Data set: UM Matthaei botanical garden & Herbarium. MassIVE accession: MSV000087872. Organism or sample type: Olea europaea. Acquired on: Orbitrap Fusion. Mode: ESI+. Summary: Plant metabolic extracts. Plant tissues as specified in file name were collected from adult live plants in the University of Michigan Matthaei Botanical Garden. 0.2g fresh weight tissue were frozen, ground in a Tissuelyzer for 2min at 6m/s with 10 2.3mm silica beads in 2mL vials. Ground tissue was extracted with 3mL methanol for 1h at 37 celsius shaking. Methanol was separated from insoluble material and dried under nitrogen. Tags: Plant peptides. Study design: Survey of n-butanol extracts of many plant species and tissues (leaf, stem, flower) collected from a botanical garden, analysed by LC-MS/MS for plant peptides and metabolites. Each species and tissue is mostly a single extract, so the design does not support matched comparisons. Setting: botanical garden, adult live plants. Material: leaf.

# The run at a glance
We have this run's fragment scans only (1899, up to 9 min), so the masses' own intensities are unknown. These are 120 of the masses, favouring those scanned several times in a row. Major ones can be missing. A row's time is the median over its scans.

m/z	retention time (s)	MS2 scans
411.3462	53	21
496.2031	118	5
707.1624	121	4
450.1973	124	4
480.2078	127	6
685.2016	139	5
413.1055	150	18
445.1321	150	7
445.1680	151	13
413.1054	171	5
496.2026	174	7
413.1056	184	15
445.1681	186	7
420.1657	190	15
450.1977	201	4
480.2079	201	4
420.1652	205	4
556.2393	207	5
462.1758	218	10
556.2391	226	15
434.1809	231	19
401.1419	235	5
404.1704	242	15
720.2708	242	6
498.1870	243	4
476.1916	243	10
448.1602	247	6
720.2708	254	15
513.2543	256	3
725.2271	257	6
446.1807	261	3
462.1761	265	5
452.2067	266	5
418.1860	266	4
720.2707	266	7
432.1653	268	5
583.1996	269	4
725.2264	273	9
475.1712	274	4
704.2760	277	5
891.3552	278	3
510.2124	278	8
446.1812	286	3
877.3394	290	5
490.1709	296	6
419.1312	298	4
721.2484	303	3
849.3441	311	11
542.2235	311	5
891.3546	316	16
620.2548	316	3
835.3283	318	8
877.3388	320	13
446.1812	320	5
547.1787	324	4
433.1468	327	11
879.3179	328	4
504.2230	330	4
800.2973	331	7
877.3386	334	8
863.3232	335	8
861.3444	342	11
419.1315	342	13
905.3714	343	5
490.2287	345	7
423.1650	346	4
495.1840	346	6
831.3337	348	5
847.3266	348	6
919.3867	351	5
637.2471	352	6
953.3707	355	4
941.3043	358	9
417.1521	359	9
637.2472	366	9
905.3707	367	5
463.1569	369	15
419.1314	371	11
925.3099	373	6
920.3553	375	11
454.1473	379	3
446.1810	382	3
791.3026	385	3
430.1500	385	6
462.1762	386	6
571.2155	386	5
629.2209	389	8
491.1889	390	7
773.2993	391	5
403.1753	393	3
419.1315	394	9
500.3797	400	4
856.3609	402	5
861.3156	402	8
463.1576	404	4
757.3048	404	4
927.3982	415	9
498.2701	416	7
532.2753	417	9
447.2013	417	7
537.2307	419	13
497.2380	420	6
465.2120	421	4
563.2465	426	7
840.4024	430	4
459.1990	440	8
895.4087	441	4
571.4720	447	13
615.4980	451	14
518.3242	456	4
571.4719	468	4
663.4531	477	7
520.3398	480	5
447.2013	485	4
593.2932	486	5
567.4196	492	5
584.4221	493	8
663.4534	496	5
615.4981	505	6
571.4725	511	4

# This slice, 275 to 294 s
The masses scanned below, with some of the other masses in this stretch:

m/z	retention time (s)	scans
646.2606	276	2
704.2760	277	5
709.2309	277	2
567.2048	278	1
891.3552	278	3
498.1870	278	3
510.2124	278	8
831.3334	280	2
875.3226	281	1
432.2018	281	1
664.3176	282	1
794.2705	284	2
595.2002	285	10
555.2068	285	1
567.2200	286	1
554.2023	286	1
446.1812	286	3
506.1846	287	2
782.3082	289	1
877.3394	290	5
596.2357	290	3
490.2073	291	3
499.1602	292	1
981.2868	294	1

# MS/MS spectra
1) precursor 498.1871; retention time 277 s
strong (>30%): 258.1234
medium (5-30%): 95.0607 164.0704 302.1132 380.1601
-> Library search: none. Ranked ion formulas (unconfirmed): C25H28N3O8+ 0.57. Top candidate: [M+H]+ of C25H27N3O8. Low-mass fragments fit 95.0607 C5H7N2+.

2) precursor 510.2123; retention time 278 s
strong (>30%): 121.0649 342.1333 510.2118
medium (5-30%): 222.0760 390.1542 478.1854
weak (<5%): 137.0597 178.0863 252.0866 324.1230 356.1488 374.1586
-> Tentatively Erythro-canabisine H, COc1cc(C(O)C(CO)Oc2ccc(C=CC(=O)NCCc3ccc(O)cc3)cc2OC)ccc1O (C28H31NO8, [M+H]+). A better scan would help confirm this.
Chance of each structure for C28H31NO8 [M+H]+: Erythro-canabisine H, COc1cc(C(O)C(CO)Oc2ccc(C=CC(=O)NCCc3ccc(O)cc3)cc2OC)ccc1O: 0.63 | none of these: 0.37

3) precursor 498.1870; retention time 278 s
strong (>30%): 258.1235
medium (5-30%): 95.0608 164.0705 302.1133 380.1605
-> Best ion formula, uncertain: C25H28N3O8+. This ion alone may not settle the call.

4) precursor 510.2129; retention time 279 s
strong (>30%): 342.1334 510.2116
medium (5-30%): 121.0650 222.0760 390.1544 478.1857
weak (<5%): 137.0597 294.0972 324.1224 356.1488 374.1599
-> Best ion formula, uncertain: C28H32NO8+. A better scan would help confirm this.
Chance of each structure for C28H31NO8 [M+H]+: Erythro-canabisine H, COc1cc(C(O)C(CO)Oc2ccc(C=CC(=O)NCCc3ccc(O)cc3)cc2OC)ccc1O: 0.40 | none of these: 0.60

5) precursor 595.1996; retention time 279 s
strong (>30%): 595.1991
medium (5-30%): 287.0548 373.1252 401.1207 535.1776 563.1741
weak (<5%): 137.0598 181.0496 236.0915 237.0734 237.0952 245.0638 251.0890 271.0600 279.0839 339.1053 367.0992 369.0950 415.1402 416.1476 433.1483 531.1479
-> C26H36NaO14+; most likely C26H36O14 as [M+Na]+. No structure assigned. A better scan would help confirm this.

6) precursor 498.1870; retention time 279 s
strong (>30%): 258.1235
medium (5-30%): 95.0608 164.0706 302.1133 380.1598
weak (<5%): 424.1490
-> Best ion formula, uncertain: C25H28N3O8+. This ion alone may not settle the call.

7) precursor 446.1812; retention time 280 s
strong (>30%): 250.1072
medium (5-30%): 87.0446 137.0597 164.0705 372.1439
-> Best ion formula, uncertain: C23H28NO8+.

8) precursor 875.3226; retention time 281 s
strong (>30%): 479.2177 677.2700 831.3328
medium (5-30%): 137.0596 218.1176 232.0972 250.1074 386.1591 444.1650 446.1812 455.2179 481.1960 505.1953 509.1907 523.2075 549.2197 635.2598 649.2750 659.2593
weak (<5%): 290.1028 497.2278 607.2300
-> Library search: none. Formula: undetermined. Neutral losses: CO2 to 831.3328.

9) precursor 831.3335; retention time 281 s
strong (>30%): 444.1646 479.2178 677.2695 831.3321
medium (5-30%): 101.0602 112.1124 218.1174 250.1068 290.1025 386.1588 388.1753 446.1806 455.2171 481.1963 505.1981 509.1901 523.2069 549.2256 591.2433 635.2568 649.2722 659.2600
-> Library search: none. Formula: undetermined. Low-mass fragments fit 112.1124 C7H14N+, 101.0602 C5H9O2+.

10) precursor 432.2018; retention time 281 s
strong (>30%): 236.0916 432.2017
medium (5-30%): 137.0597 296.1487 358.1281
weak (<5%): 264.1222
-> Best ion formula, uncertain: C23H30NO7+.

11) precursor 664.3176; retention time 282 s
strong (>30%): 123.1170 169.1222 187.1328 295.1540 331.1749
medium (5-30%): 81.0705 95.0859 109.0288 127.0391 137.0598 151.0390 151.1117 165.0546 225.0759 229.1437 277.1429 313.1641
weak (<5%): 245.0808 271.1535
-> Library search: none. Ranked ion formulas (unconfirmed): C30H50NO15+ 0.77. Top candidate: [M+NH4]+ of C30H46O15. Low-mass fragments fit 169.1222 C10H17O2+, 151.1117 C10H15O+, 127.0391 C6H7O3+, 123.1170 C9H15+, 95.0859 C7H11+.

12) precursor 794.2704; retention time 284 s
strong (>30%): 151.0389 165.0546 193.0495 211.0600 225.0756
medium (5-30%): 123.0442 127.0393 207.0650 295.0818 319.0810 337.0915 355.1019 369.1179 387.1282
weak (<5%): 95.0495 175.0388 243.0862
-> C33H48NO21+; most likely C33H44O21 as [M+NH4]+. No structure assigned.

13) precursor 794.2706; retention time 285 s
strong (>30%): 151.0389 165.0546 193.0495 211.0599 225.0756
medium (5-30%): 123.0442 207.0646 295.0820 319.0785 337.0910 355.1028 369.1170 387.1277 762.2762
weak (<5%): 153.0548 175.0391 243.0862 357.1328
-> C33H48NO21+; most likely C33H44O21 as [M+NH4]+. No structure assigned.

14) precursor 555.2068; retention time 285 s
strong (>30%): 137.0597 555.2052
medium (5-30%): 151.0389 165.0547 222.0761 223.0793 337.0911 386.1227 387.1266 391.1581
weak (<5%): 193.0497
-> C26H35O13+; most likely C26H34O13 as [M+H]+. No structure assigned.

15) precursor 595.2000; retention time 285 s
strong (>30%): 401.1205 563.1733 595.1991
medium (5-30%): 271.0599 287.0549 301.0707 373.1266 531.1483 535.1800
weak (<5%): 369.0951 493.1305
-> C26H36NaO14+; most likely C26H36O14 as [M+Na]+. No structure assigned.

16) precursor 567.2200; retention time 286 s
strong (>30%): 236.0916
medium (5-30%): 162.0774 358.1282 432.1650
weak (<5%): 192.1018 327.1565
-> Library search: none. Ranked ion formulas (unconfirmed): C27H31N6O8+ 0.28. Low-mass fragments fit 162.0774 C7H8N5+.

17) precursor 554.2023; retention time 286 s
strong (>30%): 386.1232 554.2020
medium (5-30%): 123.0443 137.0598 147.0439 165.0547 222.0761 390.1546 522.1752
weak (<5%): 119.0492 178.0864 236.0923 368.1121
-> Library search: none. Ranked ion formulas (unconfirmed): C29H32NO10+ 0.87. Low-mass fragments fit 123.0443 C7H7O2+.

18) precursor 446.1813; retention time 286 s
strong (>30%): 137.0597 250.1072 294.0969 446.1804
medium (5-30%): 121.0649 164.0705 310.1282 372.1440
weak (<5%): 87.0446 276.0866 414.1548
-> Best ion formula, uncertain: C23H28NO8+. A better scan would help confirm this.

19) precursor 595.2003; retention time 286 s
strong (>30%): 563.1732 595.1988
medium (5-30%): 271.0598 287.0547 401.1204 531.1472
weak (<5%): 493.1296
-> C26H36NaO14+; most likely C26H36O14 as [M+Na]+. No structure assigned.

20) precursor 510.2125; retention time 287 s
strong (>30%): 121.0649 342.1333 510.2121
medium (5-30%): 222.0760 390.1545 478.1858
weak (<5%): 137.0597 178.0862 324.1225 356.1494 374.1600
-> Tentatively Erythro-canabisine H, COc1cc(C(O)C(CO)Oc2ccc(C=CC(=O)NCCc3ccc(O)cc3)cc2OC)ccc1O (C28H31NO8, [M+H]+). A better scan would help confirm this.
Chance of each structure for C28H31NO8 [M+H]+: Erythro-canabisine H, COc1cc(C(O)C(CO)Oc2ccc(C=CC(=O)NCCc3ccc(O)cc3)cc2OC)ccc1O: 0.56 | none of these: 0.44

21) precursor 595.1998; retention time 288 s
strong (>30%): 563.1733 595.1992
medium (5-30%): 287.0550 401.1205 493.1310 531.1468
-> C26H36NaO14+; most likely C26H36O14 as [M+Na]+. No structure assigned.

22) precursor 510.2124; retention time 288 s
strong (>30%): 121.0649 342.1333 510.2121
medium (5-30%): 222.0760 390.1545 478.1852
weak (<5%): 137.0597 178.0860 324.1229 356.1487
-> Best ion formula, uncertain: C28H32NO8+. This ion alone may not settle the call.

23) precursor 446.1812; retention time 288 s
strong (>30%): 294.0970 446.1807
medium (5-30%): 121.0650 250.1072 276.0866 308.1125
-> Best ion formula, uncertain: C23H28NO8+. A better scan would help confirm this.

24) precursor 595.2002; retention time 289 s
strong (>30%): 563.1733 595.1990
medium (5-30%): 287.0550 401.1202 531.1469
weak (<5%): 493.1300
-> C26H36NaO14+; most likely C26H36O14 as [M+Na]+. No structure assigned.

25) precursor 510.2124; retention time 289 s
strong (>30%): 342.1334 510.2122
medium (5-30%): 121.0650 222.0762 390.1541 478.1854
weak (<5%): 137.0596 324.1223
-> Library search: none. Ranked ion formulas (unconfirmed): C28H32NO8+ 0.80. Top candidate: [M+H]+ of C28H31NO8. Neutral losses: CH4O to 478.1854. Low-mass fragments fit 121.0650 C8H9O+.

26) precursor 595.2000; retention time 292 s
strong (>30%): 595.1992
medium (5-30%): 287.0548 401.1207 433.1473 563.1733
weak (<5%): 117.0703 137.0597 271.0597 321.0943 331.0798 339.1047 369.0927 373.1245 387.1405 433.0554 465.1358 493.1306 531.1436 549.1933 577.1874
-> C26H36NaO14+; most likely C26H36O14 as [M+Na]+. No structure assigned.

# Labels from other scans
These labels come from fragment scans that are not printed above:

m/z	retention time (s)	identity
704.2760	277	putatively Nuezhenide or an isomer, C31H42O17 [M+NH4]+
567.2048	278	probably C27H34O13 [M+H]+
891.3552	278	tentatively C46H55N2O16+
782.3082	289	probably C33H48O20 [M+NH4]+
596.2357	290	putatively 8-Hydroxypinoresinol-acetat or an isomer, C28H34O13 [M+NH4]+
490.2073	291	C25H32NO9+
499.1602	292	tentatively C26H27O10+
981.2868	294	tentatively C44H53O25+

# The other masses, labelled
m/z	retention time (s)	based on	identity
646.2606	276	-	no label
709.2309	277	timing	probably [M+Na]+ of the molecule that gives 704.2760 (putatively Nuezhenide or an isomer)
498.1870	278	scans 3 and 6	tentatively C25H28N3O8+
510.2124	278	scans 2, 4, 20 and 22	tentatively Erythro-canabisine H, C28H31NO8 [M+H]+
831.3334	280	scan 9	no label
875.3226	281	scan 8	no label
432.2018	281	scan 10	tentatively C23H30NO7+
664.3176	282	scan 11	no label
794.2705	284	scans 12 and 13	probably C33H44O21 [M+NH4]+
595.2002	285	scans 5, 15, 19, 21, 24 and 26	probably C26H36O14 [M+Na]+
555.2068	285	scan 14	probably C26H34O13 [M+H]+
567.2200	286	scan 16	no label
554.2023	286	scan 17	no label
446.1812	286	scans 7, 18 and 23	tentatively C23H28NO8+
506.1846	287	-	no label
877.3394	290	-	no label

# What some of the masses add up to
- At 277 s, 2 masses probably come from one molecule, putatively Nuezhenide or an isomer (C31H42O17): 704.2760 [M+NH4]+ and 709.2309 [M+Na]+.